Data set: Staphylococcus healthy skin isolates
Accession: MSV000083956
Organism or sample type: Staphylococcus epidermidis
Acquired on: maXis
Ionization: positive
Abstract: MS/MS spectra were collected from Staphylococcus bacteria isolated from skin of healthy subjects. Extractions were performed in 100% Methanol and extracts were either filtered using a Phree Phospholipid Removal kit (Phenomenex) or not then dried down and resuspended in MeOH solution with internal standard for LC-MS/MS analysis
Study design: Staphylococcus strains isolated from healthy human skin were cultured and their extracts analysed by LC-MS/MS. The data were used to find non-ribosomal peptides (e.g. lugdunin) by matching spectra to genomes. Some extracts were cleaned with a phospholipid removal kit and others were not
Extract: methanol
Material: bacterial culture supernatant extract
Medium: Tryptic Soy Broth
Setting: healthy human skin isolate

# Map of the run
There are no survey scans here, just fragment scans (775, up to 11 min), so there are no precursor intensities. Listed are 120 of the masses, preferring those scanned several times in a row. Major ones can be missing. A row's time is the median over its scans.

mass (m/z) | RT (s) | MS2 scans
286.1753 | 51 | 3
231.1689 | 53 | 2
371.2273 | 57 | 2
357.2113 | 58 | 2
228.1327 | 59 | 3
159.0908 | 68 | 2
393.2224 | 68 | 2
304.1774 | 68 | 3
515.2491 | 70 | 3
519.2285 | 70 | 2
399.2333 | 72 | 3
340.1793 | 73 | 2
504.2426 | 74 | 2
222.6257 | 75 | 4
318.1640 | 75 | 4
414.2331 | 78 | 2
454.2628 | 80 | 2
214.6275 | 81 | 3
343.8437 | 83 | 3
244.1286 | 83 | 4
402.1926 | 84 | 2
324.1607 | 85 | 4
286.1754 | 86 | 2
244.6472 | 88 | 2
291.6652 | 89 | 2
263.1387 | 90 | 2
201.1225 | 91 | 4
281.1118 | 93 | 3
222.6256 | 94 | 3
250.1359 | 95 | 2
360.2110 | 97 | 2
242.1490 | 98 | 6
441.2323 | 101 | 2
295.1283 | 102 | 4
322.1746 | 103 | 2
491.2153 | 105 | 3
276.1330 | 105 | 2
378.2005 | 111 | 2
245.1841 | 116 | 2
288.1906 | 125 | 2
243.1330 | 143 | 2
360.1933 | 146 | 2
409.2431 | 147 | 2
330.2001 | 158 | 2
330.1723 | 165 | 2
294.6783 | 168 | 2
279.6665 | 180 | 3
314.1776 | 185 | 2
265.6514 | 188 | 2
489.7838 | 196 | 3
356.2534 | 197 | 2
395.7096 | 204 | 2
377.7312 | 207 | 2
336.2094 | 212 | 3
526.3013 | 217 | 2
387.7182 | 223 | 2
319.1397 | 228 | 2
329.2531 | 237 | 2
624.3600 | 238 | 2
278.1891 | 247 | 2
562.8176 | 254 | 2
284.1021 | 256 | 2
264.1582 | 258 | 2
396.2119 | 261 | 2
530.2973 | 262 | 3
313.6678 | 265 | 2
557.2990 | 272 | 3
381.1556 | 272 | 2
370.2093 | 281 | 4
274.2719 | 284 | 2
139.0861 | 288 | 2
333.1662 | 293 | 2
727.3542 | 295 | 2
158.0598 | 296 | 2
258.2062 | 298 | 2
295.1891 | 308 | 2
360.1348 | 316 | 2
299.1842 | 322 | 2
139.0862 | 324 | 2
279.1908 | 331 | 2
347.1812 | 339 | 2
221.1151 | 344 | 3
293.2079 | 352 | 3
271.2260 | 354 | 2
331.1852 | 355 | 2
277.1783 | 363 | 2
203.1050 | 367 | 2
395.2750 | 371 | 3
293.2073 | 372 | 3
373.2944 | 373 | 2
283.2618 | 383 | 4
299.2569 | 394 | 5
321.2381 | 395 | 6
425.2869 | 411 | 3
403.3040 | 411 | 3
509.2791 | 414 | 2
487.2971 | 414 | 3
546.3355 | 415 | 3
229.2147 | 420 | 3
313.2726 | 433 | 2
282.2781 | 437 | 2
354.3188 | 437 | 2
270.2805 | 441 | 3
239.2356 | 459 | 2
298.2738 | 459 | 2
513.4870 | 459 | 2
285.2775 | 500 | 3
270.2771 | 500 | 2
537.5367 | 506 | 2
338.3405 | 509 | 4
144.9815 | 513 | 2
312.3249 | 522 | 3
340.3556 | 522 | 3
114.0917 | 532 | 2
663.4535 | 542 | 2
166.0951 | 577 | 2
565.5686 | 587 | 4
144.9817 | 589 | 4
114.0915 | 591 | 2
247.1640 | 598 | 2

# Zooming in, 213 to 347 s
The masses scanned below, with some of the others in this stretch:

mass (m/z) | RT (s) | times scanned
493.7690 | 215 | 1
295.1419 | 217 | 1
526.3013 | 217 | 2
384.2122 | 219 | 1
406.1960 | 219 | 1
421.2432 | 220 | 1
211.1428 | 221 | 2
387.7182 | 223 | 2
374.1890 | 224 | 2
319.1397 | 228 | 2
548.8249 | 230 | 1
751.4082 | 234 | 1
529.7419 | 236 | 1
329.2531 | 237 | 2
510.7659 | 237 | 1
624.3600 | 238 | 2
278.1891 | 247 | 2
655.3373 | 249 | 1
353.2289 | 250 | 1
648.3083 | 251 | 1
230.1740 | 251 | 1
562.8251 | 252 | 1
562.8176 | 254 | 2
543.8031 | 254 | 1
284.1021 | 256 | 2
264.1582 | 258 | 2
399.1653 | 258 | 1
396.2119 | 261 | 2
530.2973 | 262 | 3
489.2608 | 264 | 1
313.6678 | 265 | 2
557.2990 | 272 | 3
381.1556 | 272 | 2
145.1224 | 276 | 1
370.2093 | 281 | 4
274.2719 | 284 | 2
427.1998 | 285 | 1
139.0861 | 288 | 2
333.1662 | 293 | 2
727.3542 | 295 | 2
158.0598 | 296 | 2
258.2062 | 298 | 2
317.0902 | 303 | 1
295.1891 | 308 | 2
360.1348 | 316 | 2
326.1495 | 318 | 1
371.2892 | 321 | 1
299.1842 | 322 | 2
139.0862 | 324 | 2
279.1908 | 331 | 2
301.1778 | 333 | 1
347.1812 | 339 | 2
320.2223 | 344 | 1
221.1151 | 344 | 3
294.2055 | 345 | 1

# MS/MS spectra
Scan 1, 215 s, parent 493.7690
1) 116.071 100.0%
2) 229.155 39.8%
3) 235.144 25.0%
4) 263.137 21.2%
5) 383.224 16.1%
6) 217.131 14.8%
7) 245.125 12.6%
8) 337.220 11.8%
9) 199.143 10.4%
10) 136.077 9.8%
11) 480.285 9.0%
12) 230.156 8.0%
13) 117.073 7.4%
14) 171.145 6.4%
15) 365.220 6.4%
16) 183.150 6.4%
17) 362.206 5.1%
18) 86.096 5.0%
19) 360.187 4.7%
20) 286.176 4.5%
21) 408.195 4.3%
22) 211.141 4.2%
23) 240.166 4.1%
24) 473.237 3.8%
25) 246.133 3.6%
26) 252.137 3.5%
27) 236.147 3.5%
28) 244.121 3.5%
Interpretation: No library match. No confident formula. Fragments with one fitting formula: 116.071 C5H10NO2+, 86.096 C5H12N+.

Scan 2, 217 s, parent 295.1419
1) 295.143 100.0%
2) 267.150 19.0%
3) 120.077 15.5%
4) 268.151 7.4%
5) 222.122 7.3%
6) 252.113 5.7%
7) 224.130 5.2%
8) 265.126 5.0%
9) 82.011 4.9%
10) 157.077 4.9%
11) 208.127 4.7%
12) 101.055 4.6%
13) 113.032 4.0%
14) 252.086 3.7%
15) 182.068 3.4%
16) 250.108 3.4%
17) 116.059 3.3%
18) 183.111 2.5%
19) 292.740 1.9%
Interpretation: Tentative composition C18H19N2O2+. This scan alone may not settle the call.

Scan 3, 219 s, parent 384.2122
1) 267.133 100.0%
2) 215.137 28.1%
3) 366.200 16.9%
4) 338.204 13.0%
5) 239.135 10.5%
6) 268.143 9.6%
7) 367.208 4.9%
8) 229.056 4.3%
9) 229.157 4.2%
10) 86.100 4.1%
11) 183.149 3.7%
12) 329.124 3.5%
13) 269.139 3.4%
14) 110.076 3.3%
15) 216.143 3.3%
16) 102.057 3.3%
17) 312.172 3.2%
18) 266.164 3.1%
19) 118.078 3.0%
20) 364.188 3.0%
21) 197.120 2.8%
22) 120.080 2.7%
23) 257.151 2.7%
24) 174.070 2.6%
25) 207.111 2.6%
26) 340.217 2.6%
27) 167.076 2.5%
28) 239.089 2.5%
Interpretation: C18H30N3O6+; most likely C18H29N3O6 as [M+H]+. No structure assigned.
Assigned peaks:
  m/z 215.137 C10H19N2O3+
  m/z 229.157 C16H21O+
  m/z 267.133 C13H19N2O4+
  m/z 268.143 C16H18N3O+
  m/z 338.204 C17H28N3O4+ (loss of CH2O2)
  m/z 366.200 C18H28N3O5+ (loss of H2O)

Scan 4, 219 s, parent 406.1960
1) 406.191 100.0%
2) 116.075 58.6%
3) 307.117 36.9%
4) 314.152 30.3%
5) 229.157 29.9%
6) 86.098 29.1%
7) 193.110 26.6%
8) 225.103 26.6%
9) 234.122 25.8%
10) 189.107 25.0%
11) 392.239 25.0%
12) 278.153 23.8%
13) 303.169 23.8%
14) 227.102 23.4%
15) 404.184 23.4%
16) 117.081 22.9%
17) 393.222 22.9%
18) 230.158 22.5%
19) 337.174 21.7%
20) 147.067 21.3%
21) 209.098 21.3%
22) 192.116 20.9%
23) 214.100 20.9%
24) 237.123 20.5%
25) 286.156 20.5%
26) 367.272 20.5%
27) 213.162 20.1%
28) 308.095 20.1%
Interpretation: Appears at about the same time as scan 3, and together they fit one molecule, C18H29N3O6, as [M+H]+ there and [M+Na]+ here. That would make the ion C18H29N3NaO6+.
Assigned peaks:
  m/z 86.098 C5H12N+
  m/z 209.098 C15H13O+
  m/z 286.156 C16H20N3O2+
  m/z 314.152 C17H20N3O3+

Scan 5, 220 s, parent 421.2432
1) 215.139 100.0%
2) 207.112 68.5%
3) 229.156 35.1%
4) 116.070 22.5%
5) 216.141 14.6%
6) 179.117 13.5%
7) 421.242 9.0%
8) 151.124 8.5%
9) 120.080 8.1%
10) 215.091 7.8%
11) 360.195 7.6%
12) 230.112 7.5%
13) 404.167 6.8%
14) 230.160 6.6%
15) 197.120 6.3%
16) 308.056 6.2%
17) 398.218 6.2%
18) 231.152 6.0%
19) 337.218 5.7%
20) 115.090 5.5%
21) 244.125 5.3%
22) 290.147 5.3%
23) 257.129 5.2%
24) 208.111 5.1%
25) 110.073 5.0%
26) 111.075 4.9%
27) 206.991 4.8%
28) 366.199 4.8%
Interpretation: C21H33N4O5+; most likely C21H32N4O5 as [M+H]+. No structure assigned. This scan alone may not settle the call.
Assigned peaks:
  m/z 116.070 C5H10NO2+
  m/z 120.080 C8H10N+
  m/z 151.124 C9H15N2+
  m/z 179.117 C10H15N2O+
  m/z 207.112 C11H15N2O2+
  m/z 208.111 C15H14N+
  m/z 215.139 C10H19N2O3+
  m/z 230.112 C9H16N3O4+
  m/z 257.129 C15H17N2O2+
  m/z 290.147 C15H20N3O3+
  m/z 360.195 C19H26N3O4+ (loss of C2H7NO)
  m/z 366.199 C18H28N3O5+ (loss of C3H5N)
  m/z 421.242 C21H33N4O5+ (precursor)

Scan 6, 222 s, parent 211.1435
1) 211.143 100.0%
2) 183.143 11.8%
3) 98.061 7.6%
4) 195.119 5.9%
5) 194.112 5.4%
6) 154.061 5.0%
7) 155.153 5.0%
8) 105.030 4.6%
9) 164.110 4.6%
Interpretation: The ion is C11H19N2O2+. This scan alone may not settle the call.

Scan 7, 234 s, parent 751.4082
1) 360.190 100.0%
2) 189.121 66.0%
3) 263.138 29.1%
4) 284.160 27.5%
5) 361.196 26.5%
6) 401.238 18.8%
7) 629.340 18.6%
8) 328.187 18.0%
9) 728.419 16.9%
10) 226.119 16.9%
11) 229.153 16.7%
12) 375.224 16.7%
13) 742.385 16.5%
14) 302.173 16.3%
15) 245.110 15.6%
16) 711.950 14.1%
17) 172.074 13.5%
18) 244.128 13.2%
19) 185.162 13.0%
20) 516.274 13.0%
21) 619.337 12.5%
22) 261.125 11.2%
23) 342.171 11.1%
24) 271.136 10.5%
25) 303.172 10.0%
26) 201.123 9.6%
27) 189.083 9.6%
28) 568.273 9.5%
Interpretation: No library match. No confident formula.

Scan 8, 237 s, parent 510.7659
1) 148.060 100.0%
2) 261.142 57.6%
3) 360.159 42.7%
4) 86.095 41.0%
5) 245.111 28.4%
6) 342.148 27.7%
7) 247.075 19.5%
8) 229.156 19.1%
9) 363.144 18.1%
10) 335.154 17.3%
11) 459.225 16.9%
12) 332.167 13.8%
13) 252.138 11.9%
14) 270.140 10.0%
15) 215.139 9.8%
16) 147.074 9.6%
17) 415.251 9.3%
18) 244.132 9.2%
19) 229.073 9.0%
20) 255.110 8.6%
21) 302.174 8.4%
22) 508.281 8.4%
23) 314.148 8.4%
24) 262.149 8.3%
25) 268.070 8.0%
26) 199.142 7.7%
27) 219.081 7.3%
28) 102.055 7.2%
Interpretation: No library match. No confident formula. Fragments with one fitting formula: 102.055 C4H8NO2+, 86.095 C5H12N+. Commonly read as 86.095 (leucine or isoleucine immonium), though other structures fit.

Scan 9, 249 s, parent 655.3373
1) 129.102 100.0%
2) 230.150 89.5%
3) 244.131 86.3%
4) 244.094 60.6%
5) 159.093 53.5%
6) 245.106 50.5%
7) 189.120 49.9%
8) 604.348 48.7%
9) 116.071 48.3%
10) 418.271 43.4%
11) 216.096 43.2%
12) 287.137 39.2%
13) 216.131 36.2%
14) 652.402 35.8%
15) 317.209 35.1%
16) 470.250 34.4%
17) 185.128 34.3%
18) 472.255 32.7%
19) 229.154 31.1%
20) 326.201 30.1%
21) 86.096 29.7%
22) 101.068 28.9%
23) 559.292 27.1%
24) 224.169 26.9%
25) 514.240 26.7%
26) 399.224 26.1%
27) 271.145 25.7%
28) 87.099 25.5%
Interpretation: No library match. No confident formula. Fragments with one fitting formula: 116.071 C5H10NO2+, 86.096 C5H12N+. Commonly read as 86.096 (leucine or isoleucine immonium), though other structures fit.

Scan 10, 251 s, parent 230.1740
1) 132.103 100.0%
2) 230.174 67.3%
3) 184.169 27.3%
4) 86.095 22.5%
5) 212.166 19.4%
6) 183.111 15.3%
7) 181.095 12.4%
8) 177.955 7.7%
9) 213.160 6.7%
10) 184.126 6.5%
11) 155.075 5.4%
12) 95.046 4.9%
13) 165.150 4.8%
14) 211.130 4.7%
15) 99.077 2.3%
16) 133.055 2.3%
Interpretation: C12H24NO3+; most likely C12H23NO3 as [M+H]+. No structure assigned.
Assigned peaks:
  m/z 86.095 C5H12N+
  m/z 132.103 C6H14NO2+ (loss of C6H10O)
  m/z 184.169 C11H22NO+ (loss of CH2O2)
  m/z 212.166 C12H22NO2+ (loss of H2O)
  m/z 230.174 C12H24NO3+ (precursor)

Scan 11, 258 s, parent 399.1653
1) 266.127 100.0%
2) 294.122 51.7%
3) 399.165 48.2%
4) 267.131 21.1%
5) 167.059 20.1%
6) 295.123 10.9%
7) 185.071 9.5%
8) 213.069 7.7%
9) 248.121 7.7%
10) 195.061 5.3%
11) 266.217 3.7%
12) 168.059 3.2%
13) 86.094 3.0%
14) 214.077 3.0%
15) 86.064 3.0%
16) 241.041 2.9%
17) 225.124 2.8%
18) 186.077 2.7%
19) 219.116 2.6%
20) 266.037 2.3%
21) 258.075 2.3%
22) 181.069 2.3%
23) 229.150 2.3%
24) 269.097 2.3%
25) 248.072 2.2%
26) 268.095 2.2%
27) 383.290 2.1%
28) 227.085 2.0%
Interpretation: C20H23N4O5+; most likely C20H22N4O5 as [M+H]+. No structure assigned.
Ranked candidates for C20H22N4O5 [M+H]+:
  CC(C)C(NC(=O)c1cc2c(cn1)[nH]c1ccccc12)C(=O)NC(CO)C(=O)O (in silico): 0.22
  other: 0.78
Assigned peaks:
  m/z 167.059 C11H7N2+
  m/z 185.071 C11H9N2O+
  m/z 213.069 C17H9+
  m/z 266.127 C16H16N3O+
  m/z 294.122 C17H16N3O2+
  m/z 399.165 C20H23N4O5+ (precursor)

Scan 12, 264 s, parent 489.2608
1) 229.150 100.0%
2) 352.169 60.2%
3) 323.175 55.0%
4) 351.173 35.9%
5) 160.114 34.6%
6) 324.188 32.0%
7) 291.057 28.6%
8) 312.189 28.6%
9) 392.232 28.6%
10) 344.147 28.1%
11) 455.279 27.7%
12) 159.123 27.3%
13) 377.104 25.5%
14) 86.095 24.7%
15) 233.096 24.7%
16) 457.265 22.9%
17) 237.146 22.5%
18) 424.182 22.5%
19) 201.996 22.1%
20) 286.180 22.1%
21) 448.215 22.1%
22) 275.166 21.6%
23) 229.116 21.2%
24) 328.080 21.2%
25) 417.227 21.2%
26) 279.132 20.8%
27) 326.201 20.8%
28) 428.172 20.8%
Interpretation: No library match. No confident formula. Neutral losses: C8H13NO5 to 286.180. Fragments with one fitting formula: 86.095 C5H12N+. Commonly read as 86.095 (leucine or isoleucine immonium), though other structures fit.

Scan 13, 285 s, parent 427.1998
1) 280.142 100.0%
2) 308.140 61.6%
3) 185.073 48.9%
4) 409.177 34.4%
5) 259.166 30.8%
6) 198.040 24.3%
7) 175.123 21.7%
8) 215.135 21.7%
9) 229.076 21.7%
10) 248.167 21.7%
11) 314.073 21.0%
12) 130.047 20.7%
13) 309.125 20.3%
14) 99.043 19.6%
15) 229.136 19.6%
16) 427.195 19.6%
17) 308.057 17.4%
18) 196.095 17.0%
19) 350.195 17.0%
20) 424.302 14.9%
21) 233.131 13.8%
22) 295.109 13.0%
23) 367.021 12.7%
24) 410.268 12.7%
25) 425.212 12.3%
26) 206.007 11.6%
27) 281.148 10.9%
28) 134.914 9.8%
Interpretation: C22H27N4O5+; most likely C22H26N4O5 as [M+H]+. No structure assigned. This scan alone may not settle the call.
Ranked candidates for C22H26N4O5 [M+H]+:
  CC(C)CC(NC(=O)c1cc2c(cn1)[nH]c1ccccc12)C(=O)NC(C(=O)O)C(C)O: 0.05
  CCC(C)C(NC(=O)c1cc2c(cn1)[nH]c1ccccc12)C(=O)NC(C(=O)O)C(C)O: 0.05
  other: 0.90
Assigned peaks:
  m/z 175.123 C11H15N2+
  m/z 198.040 C8H8NO5+
  m/z 229.076 C16H9N2+
  m/z 229.136 C14H17N2O+
  m/z 233.131 C18H17+
  m/z 248.167 C15H22NO2+
  m/z 295.109 C17H15N2O3+
  m/z 308.140 C18H18N3O2+
  m/z 309.125 C18H17N2O3+
  m/z 427.195 C22H27N4O5+ (precursor)

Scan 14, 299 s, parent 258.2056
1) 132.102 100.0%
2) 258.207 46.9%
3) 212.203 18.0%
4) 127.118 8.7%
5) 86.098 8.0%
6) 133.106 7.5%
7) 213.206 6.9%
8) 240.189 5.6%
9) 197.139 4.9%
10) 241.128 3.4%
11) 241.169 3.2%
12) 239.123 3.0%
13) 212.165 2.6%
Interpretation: C14H28NO3+; most likely C14H27NO3 as [M+H]+. No structure assigned. Likely class: Carboxylic acids and derivatives.
Ranked candidates for C14H27NO3 [M+H]+:
  Leu-C8:0, CCCCCCCC(=O)NC(CC(C)C)C(=O)O: 0.14
  3-methyl-2-(octanoylamino)pentanoic acid, CCCCCCCC(=O)NC(C(=O)O)C(C)CC (in silico): 0.06
  other: 0.80
Assigned peaks:
  m/z 86.098 C5H12N+
  m/z 132.102 C6H14NO2+
  m/z 212.203 C13H26NO+ (loss of CH2O2)
  m/z 258.207 C14H28NO3+ (precursor)

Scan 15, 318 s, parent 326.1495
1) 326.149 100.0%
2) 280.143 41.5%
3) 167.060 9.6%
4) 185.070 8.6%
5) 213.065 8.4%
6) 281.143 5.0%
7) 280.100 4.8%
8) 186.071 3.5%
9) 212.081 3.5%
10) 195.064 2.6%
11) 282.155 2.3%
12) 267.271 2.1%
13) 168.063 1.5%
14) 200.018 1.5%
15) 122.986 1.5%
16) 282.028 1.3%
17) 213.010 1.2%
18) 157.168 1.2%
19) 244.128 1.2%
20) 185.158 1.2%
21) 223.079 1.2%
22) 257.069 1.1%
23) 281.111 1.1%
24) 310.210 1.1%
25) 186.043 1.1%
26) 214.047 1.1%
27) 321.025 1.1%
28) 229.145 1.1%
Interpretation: C18H20N3O3+; most likely C18H19N3O3 as [M+H]+. No structure assigned.
Ranked candidates for C18H19N3O3 [M+H]+:
  CCC(C)C(NC(=O)c1cc2c(cn1)[nH]c1ccccc12)C(=O)O: 0.12
  CCC(C)C(NC(=O)c1nccc2c1[nH]c1ccccc12)C(=O)O (in silico): 0.09
  CC(C)CC(NC(=O)c1cc2c(cn1)[nH]c1ccccc12)C(=O)O: 0.05
  other: 0.74
Assigned peaks:
  m/z 167.060 C11H7N2+
  m/z 185.070 C11H9N2O+
  m/z 212.081 C12H10N3O+
  m/z 213.065 C12H9N2O2+
  m/z 280.143 C17H18N3O+ (loss of CH2O2)
  m/z 326.149 C18H20N3O3+ (precursor)

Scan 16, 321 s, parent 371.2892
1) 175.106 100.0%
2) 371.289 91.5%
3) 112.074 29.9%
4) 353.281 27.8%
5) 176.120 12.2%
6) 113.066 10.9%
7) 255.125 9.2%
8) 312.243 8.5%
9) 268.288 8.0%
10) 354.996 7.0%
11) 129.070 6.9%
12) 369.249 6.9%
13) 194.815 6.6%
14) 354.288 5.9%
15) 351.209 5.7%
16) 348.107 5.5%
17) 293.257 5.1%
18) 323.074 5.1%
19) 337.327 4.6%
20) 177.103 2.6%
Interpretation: C20H39N2O4+; most likely C20H38N2O4 as [M+H]+. No structure assigned. Likely class: Carboxylic acids and derivatives.
Ranked candidates for C20H38N2O4 [M+H]+:
  CCCCCCCCCCCCC(=O)NC(CCCNC(C)=O)C(=O)O (in silico): 0.15
  CCCCCCCCCCCCC(=O)NCCCC(NC(C)=O)C(=O)O (in silico): 0.07
  other: 0.78
Assigned peaks:
  m/z 112.074 C6H10NO+
  m/z 129.070 C10H9+
  m/z 175.106 C7H15N2O3+
  m/z 293.257 C18H33N2O+ (loss of C2H6O3)
  m/z 353.281 C20H37N2O3+ (loss of H2O)
  m/z 371.289 C20H39N2O4+ (precursor)

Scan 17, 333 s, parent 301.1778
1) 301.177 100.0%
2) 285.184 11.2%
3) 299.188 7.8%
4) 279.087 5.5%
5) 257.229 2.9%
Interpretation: Tentative composition C19H25O3+.

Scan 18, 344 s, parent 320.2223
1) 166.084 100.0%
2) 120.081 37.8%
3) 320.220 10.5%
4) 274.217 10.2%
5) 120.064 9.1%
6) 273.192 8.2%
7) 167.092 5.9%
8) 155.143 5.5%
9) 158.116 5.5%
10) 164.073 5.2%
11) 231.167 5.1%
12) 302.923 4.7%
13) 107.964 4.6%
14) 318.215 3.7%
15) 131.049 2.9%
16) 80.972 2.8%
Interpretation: C19H29NO3, [M+H]+: Phe-C10:0 or an isomer (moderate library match). CCCCCCCCCC(=O)NC(Cc1ccccc1)C(=O)O.
Assigned peaks:
  m/z 120.081 C8H10N+
  m/z 131.049 C9H7O+
  m/z 155.143 C10H19O+
  m/z 166.084 C9H12NO2+
  m/z 274.217 C18H28NO+ (loss of CH2O2)

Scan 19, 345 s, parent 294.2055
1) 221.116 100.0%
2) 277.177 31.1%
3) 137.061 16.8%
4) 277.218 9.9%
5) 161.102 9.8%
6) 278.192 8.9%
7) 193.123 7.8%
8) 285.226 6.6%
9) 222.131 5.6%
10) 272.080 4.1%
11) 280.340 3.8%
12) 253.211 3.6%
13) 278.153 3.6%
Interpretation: The ion is C17H28NO3+.
Assigned peaks:
  m/z 137.061 C8H9O2+
  m/z 193.123 C12H17O2+
  m/z 221.116 C13H17O3+ (loss of C4H11N)
  m/z 277.177 C17H25O3+ (loss of NH3)

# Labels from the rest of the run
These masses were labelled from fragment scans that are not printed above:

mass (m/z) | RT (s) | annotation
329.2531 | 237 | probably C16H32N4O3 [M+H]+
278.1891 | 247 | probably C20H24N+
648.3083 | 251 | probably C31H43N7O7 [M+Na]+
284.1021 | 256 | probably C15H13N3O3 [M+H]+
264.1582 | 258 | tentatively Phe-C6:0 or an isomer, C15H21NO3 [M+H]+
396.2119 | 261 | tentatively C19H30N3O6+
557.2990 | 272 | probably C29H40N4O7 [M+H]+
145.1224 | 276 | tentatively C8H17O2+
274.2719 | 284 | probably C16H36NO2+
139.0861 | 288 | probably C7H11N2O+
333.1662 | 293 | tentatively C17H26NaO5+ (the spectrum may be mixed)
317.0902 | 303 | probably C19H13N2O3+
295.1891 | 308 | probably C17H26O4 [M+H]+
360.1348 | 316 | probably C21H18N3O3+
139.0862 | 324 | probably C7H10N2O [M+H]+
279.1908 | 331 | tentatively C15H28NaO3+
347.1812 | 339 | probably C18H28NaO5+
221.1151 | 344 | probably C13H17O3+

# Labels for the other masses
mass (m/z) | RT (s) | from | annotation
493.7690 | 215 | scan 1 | not assigned
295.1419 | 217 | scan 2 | tentatively C18H19N2O2+
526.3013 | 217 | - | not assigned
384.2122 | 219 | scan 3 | probably C18H29N3O6 [M+H]+
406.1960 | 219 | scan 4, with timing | probably [M+Na]+ of the molecule that gives 384.2122 (C18H29N3O6)
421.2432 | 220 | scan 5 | probably C21H32N4O5 [M+H]+
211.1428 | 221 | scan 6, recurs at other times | probably C11H19N2O2+ (perhaps background, or a peak's tail)
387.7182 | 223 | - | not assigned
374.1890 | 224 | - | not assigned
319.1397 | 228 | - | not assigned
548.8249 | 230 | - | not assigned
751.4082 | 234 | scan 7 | not assigned
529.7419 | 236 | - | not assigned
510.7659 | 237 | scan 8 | not assigned
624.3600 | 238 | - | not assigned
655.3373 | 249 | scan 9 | not assigned
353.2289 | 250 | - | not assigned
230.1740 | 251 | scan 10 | probably C12H23NO3 [M+H]+
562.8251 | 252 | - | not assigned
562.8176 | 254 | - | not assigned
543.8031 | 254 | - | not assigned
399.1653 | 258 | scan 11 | probably C20H22N4O5 [M+H]+
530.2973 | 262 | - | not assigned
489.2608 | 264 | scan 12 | not assigned
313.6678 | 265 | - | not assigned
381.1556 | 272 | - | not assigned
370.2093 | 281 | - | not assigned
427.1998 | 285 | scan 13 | probably C22H26N4O5 [M+H]+
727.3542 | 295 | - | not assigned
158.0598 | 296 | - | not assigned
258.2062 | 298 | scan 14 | probably C14H27NO3 [M+H]+
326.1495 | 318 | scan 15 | probably C18H19N3O3 [M+H]+
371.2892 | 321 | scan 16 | probably C20H38N2O4 [M+H]+
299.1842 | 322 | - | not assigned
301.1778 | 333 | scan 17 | tentatively C19H25O3+
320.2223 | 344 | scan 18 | tentatively Phe-C10:0 or an isomer, C19H29NO3 [M+H]+
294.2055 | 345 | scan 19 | C17H28NO3+

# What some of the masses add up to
- At 219 s, 2 masses probably come from one molecule, C18H29N3O6: 384.2122 [M+H]+ and 406.1960 [M+Na]+.